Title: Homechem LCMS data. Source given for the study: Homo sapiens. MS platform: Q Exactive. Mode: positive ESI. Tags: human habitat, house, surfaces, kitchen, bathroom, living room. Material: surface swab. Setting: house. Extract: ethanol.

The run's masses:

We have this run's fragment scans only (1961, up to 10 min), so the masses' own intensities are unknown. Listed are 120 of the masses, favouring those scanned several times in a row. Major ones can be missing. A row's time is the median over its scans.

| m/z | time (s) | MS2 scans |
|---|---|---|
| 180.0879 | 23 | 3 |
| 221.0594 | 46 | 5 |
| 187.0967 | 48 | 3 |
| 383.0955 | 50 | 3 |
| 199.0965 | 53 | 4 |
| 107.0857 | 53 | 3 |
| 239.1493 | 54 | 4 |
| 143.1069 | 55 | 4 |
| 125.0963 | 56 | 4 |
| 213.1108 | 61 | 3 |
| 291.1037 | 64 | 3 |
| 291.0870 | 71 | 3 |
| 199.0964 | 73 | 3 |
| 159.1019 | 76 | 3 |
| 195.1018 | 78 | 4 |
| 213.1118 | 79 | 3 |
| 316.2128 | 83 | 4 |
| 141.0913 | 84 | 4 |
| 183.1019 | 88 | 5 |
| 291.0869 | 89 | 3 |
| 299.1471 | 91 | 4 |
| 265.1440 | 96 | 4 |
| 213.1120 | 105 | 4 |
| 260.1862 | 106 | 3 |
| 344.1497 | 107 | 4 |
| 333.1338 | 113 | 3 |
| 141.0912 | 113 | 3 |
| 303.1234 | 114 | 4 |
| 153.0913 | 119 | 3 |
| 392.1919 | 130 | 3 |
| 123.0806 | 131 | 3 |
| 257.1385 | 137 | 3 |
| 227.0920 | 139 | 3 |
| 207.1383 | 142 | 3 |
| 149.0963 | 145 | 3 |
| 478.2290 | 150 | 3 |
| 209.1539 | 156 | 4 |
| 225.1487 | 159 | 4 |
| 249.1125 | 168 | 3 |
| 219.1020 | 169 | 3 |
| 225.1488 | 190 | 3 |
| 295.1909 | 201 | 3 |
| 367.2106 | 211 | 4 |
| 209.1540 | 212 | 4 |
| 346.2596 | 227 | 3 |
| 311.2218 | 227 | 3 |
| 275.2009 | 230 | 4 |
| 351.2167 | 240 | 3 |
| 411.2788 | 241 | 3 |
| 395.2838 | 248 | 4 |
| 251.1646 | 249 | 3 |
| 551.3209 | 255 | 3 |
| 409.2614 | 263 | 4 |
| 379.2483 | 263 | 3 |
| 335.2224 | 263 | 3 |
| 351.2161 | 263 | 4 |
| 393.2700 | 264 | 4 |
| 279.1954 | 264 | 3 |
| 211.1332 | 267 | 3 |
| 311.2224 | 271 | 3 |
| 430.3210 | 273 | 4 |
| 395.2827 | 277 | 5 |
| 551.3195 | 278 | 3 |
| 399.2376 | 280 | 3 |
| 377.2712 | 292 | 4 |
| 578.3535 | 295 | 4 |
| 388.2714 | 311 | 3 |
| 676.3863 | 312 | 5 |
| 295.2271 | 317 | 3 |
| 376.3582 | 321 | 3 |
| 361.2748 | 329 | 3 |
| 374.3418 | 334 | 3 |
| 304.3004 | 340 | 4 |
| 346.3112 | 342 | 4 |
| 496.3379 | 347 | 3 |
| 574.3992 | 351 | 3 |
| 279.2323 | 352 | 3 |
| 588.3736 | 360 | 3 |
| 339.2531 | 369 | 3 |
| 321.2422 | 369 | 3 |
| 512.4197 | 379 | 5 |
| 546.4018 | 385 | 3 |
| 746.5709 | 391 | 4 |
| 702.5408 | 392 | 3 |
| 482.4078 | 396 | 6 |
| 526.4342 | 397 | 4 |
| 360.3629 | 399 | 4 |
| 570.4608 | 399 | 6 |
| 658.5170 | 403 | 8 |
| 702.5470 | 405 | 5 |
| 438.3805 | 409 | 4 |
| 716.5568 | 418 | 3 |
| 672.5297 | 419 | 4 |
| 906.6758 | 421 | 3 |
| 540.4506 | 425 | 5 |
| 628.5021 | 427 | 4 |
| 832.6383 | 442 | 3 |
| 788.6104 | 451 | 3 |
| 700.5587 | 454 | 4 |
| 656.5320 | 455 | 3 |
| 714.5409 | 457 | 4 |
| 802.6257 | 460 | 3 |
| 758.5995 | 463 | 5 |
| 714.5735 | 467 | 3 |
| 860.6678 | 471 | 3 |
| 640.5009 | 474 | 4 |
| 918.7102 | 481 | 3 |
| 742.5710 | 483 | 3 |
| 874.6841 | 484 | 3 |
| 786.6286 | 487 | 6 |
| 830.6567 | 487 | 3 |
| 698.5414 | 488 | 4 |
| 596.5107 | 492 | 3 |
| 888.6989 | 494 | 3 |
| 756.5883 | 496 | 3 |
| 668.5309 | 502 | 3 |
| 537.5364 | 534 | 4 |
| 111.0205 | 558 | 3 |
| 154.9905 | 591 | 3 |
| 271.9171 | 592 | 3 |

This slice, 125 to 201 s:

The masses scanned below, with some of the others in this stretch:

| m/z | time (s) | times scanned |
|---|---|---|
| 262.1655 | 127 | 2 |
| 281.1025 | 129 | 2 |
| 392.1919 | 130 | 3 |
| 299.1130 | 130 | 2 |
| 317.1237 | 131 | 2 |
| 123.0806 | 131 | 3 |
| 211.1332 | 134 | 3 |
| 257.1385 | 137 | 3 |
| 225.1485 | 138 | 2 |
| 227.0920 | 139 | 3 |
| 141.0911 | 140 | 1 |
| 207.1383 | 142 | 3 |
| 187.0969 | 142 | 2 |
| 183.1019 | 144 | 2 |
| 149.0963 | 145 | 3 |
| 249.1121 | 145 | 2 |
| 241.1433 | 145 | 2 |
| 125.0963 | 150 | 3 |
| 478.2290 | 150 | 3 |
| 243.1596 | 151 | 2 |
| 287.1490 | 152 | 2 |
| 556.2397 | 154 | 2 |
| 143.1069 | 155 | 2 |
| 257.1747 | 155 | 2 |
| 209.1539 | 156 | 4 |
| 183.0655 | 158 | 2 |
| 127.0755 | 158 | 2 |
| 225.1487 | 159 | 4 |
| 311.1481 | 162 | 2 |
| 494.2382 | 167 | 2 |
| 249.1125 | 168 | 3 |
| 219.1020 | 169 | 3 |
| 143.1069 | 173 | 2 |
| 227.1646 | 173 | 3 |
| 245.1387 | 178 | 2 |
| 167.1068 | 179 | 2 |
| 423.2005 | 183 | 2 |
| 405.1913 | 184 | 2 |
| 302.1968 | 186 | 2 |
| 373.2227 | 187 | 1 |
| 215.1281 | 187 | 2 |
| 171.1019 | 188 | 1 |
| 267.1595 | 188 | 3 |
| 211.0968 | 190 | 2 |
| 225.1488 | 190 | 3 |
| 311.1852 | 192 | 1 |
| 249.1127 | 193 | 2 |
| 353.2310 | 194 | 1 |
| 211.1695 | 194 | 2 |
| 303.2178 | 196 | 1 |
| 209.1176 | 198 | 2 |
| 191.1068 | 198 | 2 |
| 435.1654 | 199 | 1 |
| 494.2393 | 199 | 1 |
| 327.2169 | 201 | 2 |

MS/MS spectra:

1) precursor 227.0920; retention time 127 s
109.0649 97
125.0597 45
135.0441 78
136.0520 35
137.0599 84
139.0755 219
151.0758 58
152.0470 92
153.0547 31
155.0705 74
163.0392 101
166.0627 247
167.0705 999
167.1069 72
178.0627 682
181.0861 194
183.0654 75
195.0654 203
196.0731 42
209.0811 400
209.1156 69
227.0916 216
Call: Ion formula C11H15O5+; adduct and structure open. Estimated probability 1.00.
Fragment ions:
  109.0649: C7H9O+
  125.0597: C7H9O2+
  135.0441: C8H7O2+ (loss of C3H8O3)
  137.0599: C8H9O2+ (loss of C3H6O3)
  139.0755: C8H11O2+ (loss of C3H4O3)
  151.0758: C9H11O2+ (loss of C2H4O3)
  155.0705: C8H11O3+ (loss of C3H4O2)
  163.0392: C9H7O3+
  166.0627: C9H10O3+•
  167.0705: C9H11O3+ (loss of C2H4O2)
  178.0627: C10H10O3+•
  181.0861: C10H13O3+ (loss of CH2O2)
  183.0654: C9H11O4+ (loss of C2H4O)
  195.0654: C10H11O4+ (loss of CH4O)
  209.0811: C11H13O4+ (loss of H2O)
  227.0916: C11H15O5+ (precursor)

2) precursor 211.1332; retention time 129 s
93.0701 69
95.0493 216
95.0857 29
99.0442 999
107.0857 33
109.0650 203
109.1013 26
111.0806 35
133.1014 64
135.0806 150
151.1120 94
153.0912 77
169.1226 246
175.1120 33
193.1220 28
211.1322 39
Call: Ion formula C12H19O3+; adduct and structure open. Estimated probability 1.00.
Fragment ions:
  93.0701: C7H9+
  95.0493: C6H7O+
  99.0442: C5H7O2+
  109.0650: C7H9O+
  133.1014: C10H13+ (loss of C2H6O3)
  135.0806: C9H11O+ (loss of C3H8O2)
  151.1120: C10H15O+ (loss of C2H4O2)
  153.0912: C9H13O2+ (loss of C3H6O)
  169.1226: C10H17O2+ (loss of C2H2O)
  211.1322: C12H19O3+ (precursor)

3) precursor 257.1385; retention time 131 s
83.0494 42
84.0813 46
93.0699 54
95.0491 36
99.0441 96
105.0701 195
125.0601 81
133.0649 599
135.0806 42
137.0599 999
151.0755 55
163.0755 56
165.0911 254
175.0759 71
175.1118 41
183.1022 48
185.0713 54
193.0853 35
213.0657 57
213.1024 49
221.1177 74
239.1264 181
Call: Ion formula C13H21O5+; adduct and structure open. Estimated probability 0.99.
Fragment ions:
  83.0494: C5H7O+
  93.0699: C7H9+
  99.0441: C5H7O2+
  105.0701: C8H9+
  125.0601: C7H9O2+
  133.0649: C9H9O+
  135.0806: C9H11O+
  137.0599: C8H9O2+
  151.0755: C9H11O2+
  163.0755: C10H11O2+
  165.0911: C10H13O2+ (loss of C3H8O3)
  175.0759: C11H11O2+
  175.1118: C12H15O+
  183.1022: C10H15O3+ (loss of C3H6O2)
  221.1177: C13H17O3+ (loss of 2 H2O)

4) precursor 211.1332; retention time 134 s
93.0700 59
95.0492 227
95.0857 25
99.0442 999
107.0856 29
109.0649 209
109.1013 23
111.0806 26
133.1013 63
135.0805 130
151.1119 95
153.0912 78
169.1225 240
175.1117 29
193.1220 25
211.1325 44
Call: Ion formula C12H19O3+; adduct and structure open. Estimated probability 1.00.
Fragment ions:
  93.0700: C7H9+
  95.0492: C6H7O+
  99.0442: C5H7O2+
  109.0649: C7H9O+
  133.1013: C10H13+ (loss of C2H6O3)
  135.0805: C9H11O+ (loss of C3H8O2)
  151.1119: C10H15O+ (loss of C2H4O2)
  153.0912: C9H13O2+ (loss of C3H6O)
  169.1225: C10H17O2+ (loss of C2H2O)
  211.1325: C12H19O3+ (precursor)

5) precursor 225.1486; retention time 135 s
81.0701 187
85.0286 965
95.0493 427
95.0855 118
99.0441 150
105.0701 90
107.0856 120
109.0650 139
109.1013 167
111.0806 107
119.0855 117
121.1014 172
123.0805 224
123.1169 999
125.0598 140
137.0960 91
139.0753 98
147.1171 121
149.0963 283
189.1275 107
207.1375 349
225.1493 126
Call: Ion formula C13H21O3+; adduct and structure open. Estimated probability 1.00.
Fragment ions:
  81.0701: C6H9+
  85.0286: C4H5O2+
  95.0493: C6H7O+
  95.0855: C7H11+
  99.0441: C5H7O2+
  105.0701: C8H9+
  107.0856: C8H11+
  109.0650: C7H9O+
  109.1013: C8H13+
  111.0806: C7H11O+
  119.0855: C9H11+
  121.1014: C9H13+
  123.0805: C8H11O+
  123.1169: C9H15+
  125.0598: C7H9O2+
  137.0960: C9H13O+ (loss of C4H8O2)
  139.0753: C8H11O2+ (loss of C5H10O)
  147.1171: C11H15+ (loss of C2H6O3)
  149.0963: C10H13O+ (loss of C3H8O2)
  189.1275: C13H17O+ (loss of 2 H2O)
  207.1375: C13H19O2+ (loss of H2O)
  225.1493: C13H21O3+ (precursor)

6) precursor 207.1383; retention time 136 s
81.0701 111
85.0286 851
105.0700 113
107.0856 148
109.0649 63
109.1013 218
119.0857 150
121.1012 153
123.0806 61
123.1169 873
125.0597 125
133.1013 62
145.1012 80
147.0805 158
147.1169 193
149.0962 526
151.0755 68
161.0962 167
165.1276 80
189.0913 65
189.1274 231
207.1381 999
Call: Ion formula C13H19O2+; adduct and structure open. Estimated probability 0.99.
Fragment ions:
  81.0701: C6H9+
  85.0286: C4H5O2+
  105.0700: C8H9+
  107.0856: C8H11+
  109.0649: C7H9O+ (loss of C6H10O)
  109.1013: C8H13+ (loss of C5H6O2)
  119.0857: C9H11+ (loss of C4H8O2)
  121.1012: C9H13+ (loss of C4H6O2)
  123.0806: C8H11O+ (loss of C5H8O)
  123.1169: C9H15+ (loss of C4H4O2)
  125.0597: C7H9O2+ (loss of C6H10)
  133.1013: C10H13+ (loss of C3H6O2)
  145.1012: C11H13+ (loss of C2H6O2)
  147.0805: C10H11O+ (loss of C3H8O)
  147.1169: C11H15+ (loss of C2H4O2)
  149.0962: C10H13O+ (loss of C3H6O)
  151.0755: C9H11O2+ (loss of C4H8)
  161.0962: C11H13O+ (loss of C2H6O)
  165.1276: C11H17O+ (loss of C2H2O)
  189.1274: C13H17O+ (loss of H2O)
  207.1381: C13H19O2+ (precursor)

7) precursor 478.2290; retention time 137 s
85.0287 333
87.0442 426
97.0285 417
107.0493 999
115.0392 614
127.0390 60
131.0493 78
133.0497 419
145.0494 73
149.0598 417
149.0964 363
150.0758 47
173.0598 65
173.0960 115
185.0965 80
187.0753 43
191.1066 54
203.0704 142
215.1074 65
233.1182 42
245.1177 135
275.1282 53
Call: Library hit: CC(CCc1ccc(O)cc1)OC1OC(COC2OCC(O)(CO)C2O)C(O)C(O)C1O; C21H32O11; [M+NH4]+. Regioisomers cannot be ruled out by MS2. Belongs to Fatty Acyls.
Fragment ions:
  85.0287: C4H5O2+
  87.0442: C4H7O2+
  97.0285: C5H5O2+
  107.0493: C7H7O+
  115.0392: C5H7O3+
  127.0390: C6H7O3+
  131.0493: C9H7O+
  133.0497: C5H9O4+
  145.0494: C6H9O4+
  149.0598: C9H9O2+
  149.0964: C10H13O+
  150.0758: C5H12NO4+
  173.0598: C11H9O2+
  173.0960: C12H13O+
  185.0965: C13H13O+
  187.0753: C12H11O2+
  191.1066: C12H15O2+
  203.0704: C12H11O3+
  215.1074: C14H15O2+
  233.1182: C14H17O3+
  245.1177: C15H17O3+

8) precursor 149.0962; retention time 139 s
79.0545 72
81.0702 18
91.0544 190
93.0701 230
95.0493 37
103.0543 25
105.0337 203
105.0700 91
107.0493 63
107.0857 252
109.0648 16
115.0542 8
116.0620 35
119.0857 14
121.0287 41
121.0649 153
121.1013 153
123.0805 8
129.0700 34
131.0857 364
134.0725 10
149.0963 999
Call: Ion formula C10H13O+; adduct and structure open. Estimated probability 1.00.
Fragment ions:
  79.0545: C6H7+ (loss of C4H6O)
  81.0702: C6H9+ (loss of C4H4O)
  91.0544: C7H7+ (loss of C3H6O)
  93.0701: C7H9+ (loss of C3H4O)
  95.0493: C6H7O+ (loss of C4H6)
  103.0543: C8H7+ (loss of C2H6O)
  105.0337: C7H5O+ (loss of C3H8)
  105.0700: C8H9+ (loss of C2H4O)
  107.0493: C7H7O+ (loss of C3H6)
  107.0857: C8H11+ (loss of C2H2O)
  109.0648: C7H9O+ (loss of C3H4)
  121.0649: C8H9O+ (loss of C2H4)
  121.1013: C9H13+ (loss of CO)
  131.0857: C10H11+ (loss of H2O)
  149.0963: C10H13O+ (precursor)

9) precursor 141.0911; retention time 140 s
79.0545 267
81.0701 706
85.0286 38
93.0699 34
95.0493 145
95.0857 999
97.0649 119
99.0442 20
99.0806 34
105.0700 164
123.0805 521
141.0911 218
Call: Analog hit: Terrein | CC=CC1=CC(=O)C(O)C1O | [M+H]+ | delta -13.9793 | +H2 -O. So [M+H]+ of C8H12O2. Most simply a carbonyl reduced to CH2, position undetermined.
Fragment ions:
  79.0545: C6H7+ (loss of C2H6O2)
  81.0701: C6H9+ (loss of C2H4O2)
  93.0699: C7H9+ (loss of CH4O2)
  95.0493: C6H7O+ (loss of C2H6O)
  95.0857: C7H11+ (loss of CH2O2)
  97.0649: C6H9O+ (loss of C2H4O)
  105.0700: C8H9+ (loss of 2 H2O)
  123.0805: C8H11O+ (loss of H2O)
  141.0911: C8H13O2+ (precursor)

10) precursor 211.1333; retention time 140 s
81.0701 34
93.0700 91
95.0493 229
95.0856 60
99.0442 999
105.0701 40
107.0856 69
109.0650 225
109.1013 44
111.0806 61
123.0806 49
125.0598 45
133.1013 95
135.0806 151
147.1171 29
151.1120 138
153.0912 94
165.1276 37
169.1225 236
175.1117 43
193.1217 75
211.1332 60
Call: Ion formula C12H19O3+; adduct and structure open. Estimated probability 1.00.
Fragment ions:
  93.0700: C7H9+
  95.0493: C6H7O+
  95.0856: C7H11+
  99.0442: C5H7O2+
  105.0701: C8H9+
  107.0856: C8H11+
  109.0650: C7H9O+
  109.1013: C8H13+
  111.0806: C7H11O+
  123.0806: C8H11O+ (loss of C4H8O2)
  125.0598: C7H9O2+ (loss of C5H10O)
  133.1013: C10H13+ (loss of C2H6O3)
  135.0806: C9H11O+ (loss of C3H8O2)
  151.1120: C10H15O+ (loss of C2H4O2)
  153.0912: C9H13O2+ (loss of C3H6O)
  169.1225: C10H17O2+ (loss of C2H2O)
  175.1117: C12H15O+ (loss of 2 H2O)
  193.1217: C12H17O2+ (loss of H2O)
  211.1332: C12H19O3+ (precursor)

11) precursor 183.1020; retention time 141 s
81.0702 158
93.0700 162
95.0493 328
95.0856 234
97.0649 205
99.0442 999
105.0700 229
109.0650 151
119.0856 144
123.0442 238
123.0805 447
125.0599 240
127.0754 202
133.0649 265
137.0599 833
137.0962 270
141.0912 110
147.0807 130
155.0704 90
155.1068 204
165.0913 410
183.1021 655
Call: Ion formula C10H15O3+; adduct and structure open. Estimated probability 0.97.
Fragment ions:
  81.0702: C6H9+
  93.0700: C7H9+ (loss of C3H6O3)
  95.0493: C6H7O+ (loss of C4H8O2)
  95.0856: C7H11+ (loss of C3H4O3)
  97.0649: C6H9O+ (loss of C4H6O2)
  99.0442: C5H7O2+ (loss of C5H8O)
  105.0700: C8H9+ (loss of C2H6O3)
  109.0650: C7H9O+ (loss of C3H6O2)
  119.0856: C9H11+ (loss of CH2O2 + H2O)
  123.0442: C7H7O2+ (loss of C3H8O)
  123.0805: C8H11O+ (loss of C2H4O2)
  125.0599: C7H9O2+ (loss of C3H6O)
  127.0754: C7H11O2+ (loss of C3H4O)
  133.0649: C9H9O+
  137.0599: C8H9O2+ (loss of C2H6O)
  137.0962: C9H13O+ (loss of CH2O2)
  141.0912: C8H13O2+ (loss of C2H2O)
  147.0807: C10H11O+ (loss of 2 H2O)
  155.0704: C8H11O3+ (loss of C2H4)
  155.1068: C9H15O2+ (loss of CO)
  165.0913: C10H13O2+ (loss of H2O)
  183.1021: C10H15O3+ (precursor)

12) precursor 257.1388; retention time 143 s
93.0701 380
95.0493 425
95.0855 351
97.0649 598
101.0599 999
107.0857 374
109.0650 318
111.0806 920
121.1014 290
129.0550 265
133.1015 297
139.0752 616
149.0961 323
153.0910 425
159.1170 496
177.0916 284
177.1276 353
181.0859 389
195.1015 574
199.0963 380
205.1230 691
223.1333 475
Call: Ion formula probably C13H21O5+. Estimated probability 0.89.
Fragment ions:
  93.0701: C7H9+
  95.0493: C6H7O+
  95.0855: C7H11+
  97.0649: C6H9O+
  101.0599: C5H9O2+
  107.0857: C8H11+
  109.0650: C7H9O+
  111.0806: C7H11O+
  121.1014: C9H13+
  129.0550: C6H9O3+
  133.1015: C10H13+
  139.0752: C8H11O2+
  149.0961: C10H13O+
  153.0910: C9H13O2+
  159.1170: C12H15+
  177.0916: C11H13O2+
  177.1276: C12H17O+ (loss of CH4O4)
  181.0859: C10H13O3+ (loss of C3H8O2)
  195.1015: C11H15O3+ (loss of C2H6O2)
  199.0963: C10H15O4+ (loss of C3H6O)

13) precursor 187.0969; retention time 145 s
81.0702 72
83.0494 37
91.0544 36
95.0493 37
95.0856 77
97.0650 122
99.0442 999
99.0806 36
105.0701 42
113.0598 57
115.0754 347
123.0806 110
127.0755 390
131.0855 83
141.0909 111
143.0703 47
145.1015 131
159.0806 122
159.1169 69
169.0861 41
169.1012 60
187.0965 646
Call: Ion formula C9H15O4+; adduct and structure open. Estimated probability 0.99.
Fragment ions:
  81.0702: C6H9+
  95.0856: C7H11+ (loss of C2H4O4)
  97.0650: C6H9O+ (loss of C3H6O3)
  99.0442: C5H7O2+ (loss of C4H8O2)
  105.0701: C8H9+
  113.0598: C6H9O2+ (loss of C3H6O2)
  115.0754: C6H11O2+ (loss of C3H4O2)
  123.0806: C8H11O+ (loss of CH2O2 + H2O)
  127.0755: C7H11O2+ (loss of C2H4O2)
  141.0909: C8H13O2+ (loss of CH2O2)
  143.0703: C7H11O3+ (loss of C2H4O)
  169.0861: C9H13O3+ (loss of H2O)
  187.0965: C9H15O4+ (precursor)

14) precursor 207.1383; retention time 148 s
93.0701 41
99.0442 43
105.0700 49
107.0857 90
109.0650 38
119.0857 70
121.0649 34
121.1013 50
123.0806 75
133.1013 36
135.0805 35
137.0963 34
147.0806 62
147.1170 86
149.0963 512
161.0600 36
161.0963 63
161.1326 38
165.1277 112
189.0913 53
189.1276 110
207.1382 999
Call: Ion formula C13H19O2+; adduct and structure open. Estimated probability 1.00.
Fragment ions:
  93.0701: C7H9+
  99.0442: C5H7O2+
  105.0700: C8H9+
  107.0857: C8H11+
  109.0650: C7H9O+ (loss of C6H10O)
  119.0857: C9H11+ (loss of C4H8O2)
  121.0649: C8H9O+ (loss of C5H10O)
  121.1013: C9H13+ (loss of C4H6O2)
  123.0806: C8H11O+ (loss of C5H8O)
  133.1013: C10H13+ (loss of C3H6O2)
  135.0805: C9H11O+ (loss of C4H8O)
  137.0963: C9H13O+ (loss of C4H6O)
  147.0806: C10H11O+ (loss of C3H8O)
  147.1170: C11H15+ (loss of C2H4O2)
  149.0963: C10H13O+ (loss of C3H6O)
  161.0963: C11H13O+ (loss of C2H6O)
  161.1326: C12H17+ (loss of CH2O2)
  165.1277: C11H17O+ (loss of C2H2O)
  189.1276: C13H17O+ (loss of H2O)
  207.1382: C13H19O2+ (precursor)

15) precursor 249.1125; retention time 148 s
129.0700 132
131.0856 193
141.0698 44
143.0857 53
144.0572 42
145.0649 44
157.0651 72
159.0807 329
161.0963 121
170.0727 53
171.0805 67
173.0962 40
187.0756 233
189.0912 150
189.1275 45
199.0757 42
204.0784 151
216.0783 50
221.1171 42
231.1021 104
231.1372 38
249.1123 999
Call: Ion formula C14H17O4+; adduct and structure open. Estimated probability 1.00.
Fragment ions:
  129.0700: C10H9+
  131.0856: C10H11+
  141.0698: C11H9+
  143.0857: C11H11+
  144.0572: C10H8O+•
  145.0649: C10H9O+
  157.0651: C11H9O+ (loss of C3H8O3)
  159.0807: C11H11O+ (loss of C3H6O3)
  161.0963: C11H13O+ (loss of C3H4O3)
  170.0727: C12H10O+•
  171.0805: C12H11O+ (loss of C2H6O3)
  173.0962: C12H13O+ (loss of C2H4O3)
  187.0756: C12H11O2+ (loss of C2H6O2)
  189.0912: C12H13O2+ (loss of C2H4O2)
  199.0757: C13H11O2+
  204.0784: C12H12O3+•
  216.0783: C13H12O3+•
  221.1171: C13H17O3+ (loss of CO)
  231.1021: C14H15O3+ (loss of H2O)
  249.1123: C14H17O4+ (precursor)

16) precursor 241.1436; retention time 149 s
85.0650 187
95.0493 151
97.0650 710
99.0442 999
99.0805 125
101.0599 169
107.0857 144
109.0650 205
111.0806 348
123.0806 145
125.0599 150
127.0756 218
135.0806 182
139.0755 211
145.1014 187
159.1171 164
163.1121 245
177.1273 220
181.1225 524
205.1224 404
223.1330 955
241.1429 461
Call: Ion formula C13H21O4+; adduct and structure open. Estimated probability 0.99.
Fragment ions:
  85.0650: C5H9O+
  95.0493: C6H7O+
  97.0650: C6H9O+
  99.0442: C5H7O2+
  99.0805: C6H11O+
  101.0599: C5H9O2+
  107.0857: C8H11+
  109.0650: C7H9O+
  111.0806: C7H11O+
  123.0806: C8H11O+
  125.0599: C7H9O2+
  127.0756: C7H11O2+
  135.0806: C9H11O+
  139.0755: C8H11O2+
  145.1014: C11H13+
  159.1171: C12H15+
  163.1121: C11H15O+ (loss of C2H6O3)
  177.1273: C12H17O+ (loss of CH2O2 + H2O)
  181.1225: C11H17O2+ (loss of C2H4O2)
  205.1224: C13H17O2+ (loss of 2 H2O)
  223.1330: C13H19O3+ (loss of H2O)
  241.1429: C13H21O4+ (precursor)

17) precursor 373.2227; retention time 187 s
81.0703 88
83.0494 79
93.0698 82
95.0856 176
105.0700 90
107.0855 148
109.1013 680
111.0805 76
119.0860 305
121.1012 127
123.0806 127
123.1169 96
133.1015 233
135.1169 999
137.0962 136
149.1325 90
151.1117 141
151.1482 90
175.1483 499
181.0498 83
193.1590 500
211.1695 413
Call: Likely formula C19H32O7 ([M+H]+, ion C19H33O7+). Estimated probability 0.96. Class: Fatty Acyls.
Chance of each structure for C19H32O7 [M+H]+:
  CC1=CC(=O)CC(C)(C)C1CCC(C)OC1OC(CO)C(O)C(O)C1O 0.12
  not listed 0.88
Fragment ions:
  81.0703: C6H9+
  83.0494: C5H7O+
  93.0698: C7H9+
  95.0856: C7H11+
  105.0700: C8H9+
  107.0855: C8H11+
  109.1013: C8H13+
  111.0805: C7H11O+
  119.0860: C9H11+
  121.1012: C9H13+
  123.0806: C8H11O+
  123.1169: C9H15+
  133.1015: C10H13+
  135.1169: C10H15+
  137.0962: C9H13O+
  149.1325: C11H17+
  151.1117: C10H15O+
  151.1482: C11H19+
  175.1483: C13H19+
  181.0498: C9H9O4+
  193.1590: C13H21O+
  211.1695: C13H23O2+

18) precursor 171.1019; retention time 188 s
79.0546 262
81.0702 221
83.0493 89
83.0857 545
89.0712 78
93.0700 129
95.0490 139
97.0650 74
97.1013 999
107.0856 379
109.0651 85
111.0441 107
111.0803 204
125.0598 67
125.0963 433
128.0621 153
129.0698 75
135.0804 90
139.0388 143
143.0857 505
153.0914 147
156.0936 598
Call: Likely formula C9H14O3 ([M+H]+, ion C9H15O3+). Estimated probability 0.76.
Fragment ions:
  79.0546: C6H7+ (loss of C3H8O3)
  81.0702: C6H9+ (loss of C3H6O3)
  83.0493: C5H7O+ (loss of C4H8O2)
  83.0857: C6H11+ (loss of C3H4O3)
  93.0700: C7H9+ (loss of C2H6O3)
  95.0490: C6H7O+ (loss of C3H8O2)
  97.0650: C6H9O+ (loss of C3H6O2)
  97.1013: C7H13+ (loss of C2H2O3)
  107.0856: C8H11+ (loss of CH2O2 + H2O)
  109.0651: C7H9O+ (loss of C2H6O2)
  111.0441: C6H7O2+ (loss of C3H8O)
  111.0803: C7H11O+ (loss of C2H4O2)
  125.0598: C7H9O2+ (loss of C2H6O)
  125.0963: C8H13O+ (loss of CH2O2)
  135.0804: C9H11O+ (loss of 2 H2O)
  153.0914: C9H13O2+ (loss of H2O)

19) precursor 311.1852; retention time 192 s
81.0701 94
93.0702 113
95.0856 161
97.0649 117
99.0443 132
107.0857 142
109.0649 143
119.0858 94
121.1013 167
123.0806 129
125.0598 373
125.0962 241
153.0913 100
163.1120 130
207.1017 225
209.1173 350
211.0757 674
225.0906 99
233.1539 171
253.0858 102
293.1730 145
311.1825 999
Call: Likely calcium adduct ion: CaC11H31N2O5+. Estimated probability 0.59.

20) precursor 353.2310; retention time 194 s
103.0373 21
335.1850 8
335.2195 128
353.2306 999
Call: Ion formula C18H34NaO5+; adduct and structure open. A better scan would help confirm this. Estimated probability 0.91.
Fragment ions:
  335.2195: C18H32NaO4+ (loss of H2O)
  353.2306: C18H34NaO5+ (precursor)

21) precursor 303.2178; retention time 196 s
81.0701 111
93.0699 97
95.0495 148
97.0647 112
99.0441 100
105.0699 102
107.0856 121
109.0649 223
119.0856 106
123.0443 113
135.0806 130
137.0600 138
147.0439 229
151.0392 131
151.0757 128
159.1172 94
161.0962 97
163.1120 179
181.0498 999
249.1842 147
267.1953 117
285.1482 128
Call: Likely formula C16H30O5 ([M+H]+, ion C16H31O5+). A better scan would help confirm this. Estimated probability 0.75.
Fragment ions:
  81.0701: C6H9+
  93.0699: C7H9+
  95.0495: C6H7O+
  97.0647: C6H9O+
  99.0441: C5H7O2+
  105.0699: C8H9+
  107.0856: C8H11+
  109.0649: C7H9O+
  119.0856: C9H11+
  123.0443: C7H7O2+
  135.0806: C9H11O+
  137.0600: C8H9O2+
  151.0757: C9H11O2+
  159.1172: C12H15+
  161.0962: C11H13O+
  163.1120: C11H15O+
  267.1953: C16H27O3+ (loss of 2 H2O)

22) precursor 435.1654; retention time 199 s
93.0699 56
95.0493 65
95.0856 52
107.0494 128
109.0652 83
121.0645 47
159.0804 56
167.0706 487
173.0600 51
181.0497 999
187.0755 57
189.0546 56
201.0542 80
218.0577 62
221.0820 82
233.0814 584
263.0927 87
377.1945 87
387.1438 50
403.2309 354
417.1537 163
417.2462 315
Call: Tentatively Ciwujiatone, COc1cc(C(=O)C2COC(c3cc(OC)c(O)c(OC)c3)C2CO)cc(OC)c1O or a related isomer (C22H26O9, [M+H]+). Estimated probability 0.52. Class: Furanoid lignans.
Chance of each structure for C22H26O9 [M+H]+:
  Ciwujiatone, COc1cc(C(=O)C2COC(c3cc(OC)c(O)c(OC)c3)C2CO)cc(OC)c1O 0.42
  not listed 0.58
Fragment ions:
  93.0699: C7H9+
  95.0493: C6H7O+
  95.0856: C7H11+
  107.0494: C7H7O+
  109.0652: C7H9O+
  121.0645: C8H9O+
  159.0804: C11H11O+
  167.0706: C9H11O3+
  173.0600: C11H9O2+
  181.0497: C9H9O4+
  187.0755: C12H11O2+
  189.0546: C11H9O3+
  201.0542: C12H9O3+
  221.0820: C12H13O4+
  233.0814: C13H13O4+
  263.0927: C14H15O5+
  387.1438: C21H23O7+ (loss of CH4O2)
  417.1537: C22H25O8+ (loss of H2O)

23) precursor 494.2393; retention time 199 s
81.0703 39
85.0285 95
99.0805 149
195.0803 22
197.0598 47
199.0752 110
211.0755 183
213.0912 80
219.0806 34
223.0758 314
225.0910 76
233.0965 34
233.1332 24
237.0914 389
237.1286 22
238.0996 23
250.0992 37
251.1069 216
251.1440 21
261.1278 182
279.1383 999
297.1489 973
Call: Ion formula C25H36NO9+; adduct and structure open. Estimated probability 1.00.
Fragment ions:
  85.0285: C4H5O2+
  99.0805: C6H11O+
  197.0598: C13H9O2+
  199.0752: C13H11O2+
  211.0755: C14H11O2+
  213.0912: C14H13O2+
  223.0758: C15H11O2+
  225.0910: C15H13O2+
  237.0914: C16H13O2+
  251.1069: C17H15O2+
  261.1278: C19H17O+
  297.1489: C19H21O3+

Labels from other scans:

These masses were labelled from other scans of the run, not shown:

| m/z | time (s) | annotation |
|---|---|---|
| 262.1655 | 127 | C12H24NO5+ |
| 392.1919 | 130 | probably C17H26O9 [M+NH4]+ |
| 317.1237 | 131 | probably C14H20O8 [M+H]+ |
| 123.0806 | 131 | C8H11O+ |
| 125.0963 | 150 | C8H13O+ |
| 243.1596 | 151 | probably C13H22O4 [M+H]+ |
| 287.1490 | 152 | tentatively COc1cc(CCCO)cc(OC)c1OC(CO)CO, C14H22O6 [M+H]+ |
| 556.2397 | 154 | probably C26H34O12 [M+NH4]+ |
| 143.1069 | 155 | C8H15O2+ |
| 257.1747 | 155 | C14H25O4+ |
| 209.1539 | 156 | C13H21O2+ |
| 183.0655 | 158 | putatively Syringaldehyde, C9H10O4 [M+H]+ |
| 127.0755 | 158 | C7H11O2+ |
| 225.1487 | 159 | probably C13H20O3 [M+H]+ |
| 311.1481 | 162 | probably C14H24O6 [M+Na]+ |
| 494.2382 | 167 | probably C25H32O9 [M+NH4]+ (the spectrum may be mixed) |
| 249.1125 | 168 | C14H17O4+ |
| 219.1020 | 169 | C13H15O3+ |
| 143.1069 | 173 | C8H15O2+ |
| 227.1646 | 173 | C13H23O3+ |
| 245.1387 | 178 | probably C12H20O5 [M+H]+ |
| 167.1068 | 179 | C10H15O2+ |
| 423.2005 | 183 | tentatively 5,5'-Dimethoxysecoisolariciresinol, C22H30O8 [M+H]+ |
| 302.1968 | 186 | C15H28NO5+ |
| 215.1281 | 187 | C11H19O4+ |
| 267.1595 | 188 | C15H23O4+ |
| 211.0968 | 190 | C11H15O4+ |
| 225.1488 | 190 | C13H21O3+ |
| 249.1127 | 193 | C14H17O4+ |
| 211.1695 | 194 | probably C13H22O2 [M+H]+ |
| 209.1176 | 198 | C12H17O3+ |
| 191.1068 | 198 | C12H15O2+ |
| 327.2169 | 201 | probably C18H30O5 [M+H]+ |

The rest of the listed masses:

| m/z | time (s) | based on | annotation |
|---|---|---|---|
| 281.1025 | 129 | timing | probably [M+H-2H2O]+ of the molecule that gives 317.1237 (C14H20O8) |
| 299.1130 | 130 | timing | probably [M+H-H2O]+ of the molecule that gives 317.1237 (C14H20O8) |
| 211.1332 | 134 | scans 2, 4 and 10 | C12H19O3+ |
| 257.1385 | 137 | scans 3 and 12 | C13H21O5+ |
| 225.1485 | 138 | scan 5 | C13H21O3+ |
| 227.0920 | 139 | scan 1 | C11H15O5+ |
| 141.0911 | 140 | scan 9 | probably C8H12O2 [M+H]+ |
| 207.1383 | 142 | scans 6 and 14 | C13H19O2+ |
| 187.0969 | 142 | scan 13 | C9H15O4+ |
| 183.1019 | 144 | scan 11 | C10H15O3+ |
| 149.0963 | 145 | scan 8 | C10H13O+ |
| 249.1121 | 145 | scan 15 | C14H17O4+ |
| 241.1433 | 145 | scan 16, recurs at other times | C13H21O4+ (perhaps background, or a peak's tail) |
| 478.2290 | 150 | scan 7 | putatively CC(CCc1ccc(O)cc1)OC1OC(COC2OCC(O)(CO)C2O)C(O)C(O)C1O or an isomer, C21H32O11 [M+NH4]+ |
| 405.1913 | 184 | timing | probably [M+H-H2O]+ of the molecule that gives 423.2005 (tentatively 5,5'-Dimethoxysecoisolariciresinol) |
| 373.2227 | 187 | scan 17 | probably C19H32O7 [M+H]+ |
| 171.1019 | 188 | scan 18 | probably C9H14O3 [M+H]+ |
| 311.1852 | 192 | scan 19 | probably a calcium adduct ion |
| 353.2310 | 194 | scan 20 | probably C18H34NaO5+ |
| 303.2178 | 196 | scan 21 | probably C16H30O5 [M+H]+ |
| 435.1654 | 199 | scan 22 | tentatively Ciwujiatone or an isomer, C22H26O9 [M+H]+ |
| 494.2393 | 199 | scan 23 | C25H36NO9+ |

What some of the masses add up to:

- At 131 s, 3 masses probably come from one molecule, C14H20O8: 317.1237 [M+H]+, 299.1130 [M+H-H2O]+ and 281.1025 [M+H-2H2O]+.
- At 183 s, 2 masses probably come from one molecule, tentatively 5,5'-Dimethoxysecoisolariciresinol (C22H30O8): 423.2005 [M+H]+ and 405.1913 [M+H-H2O]+.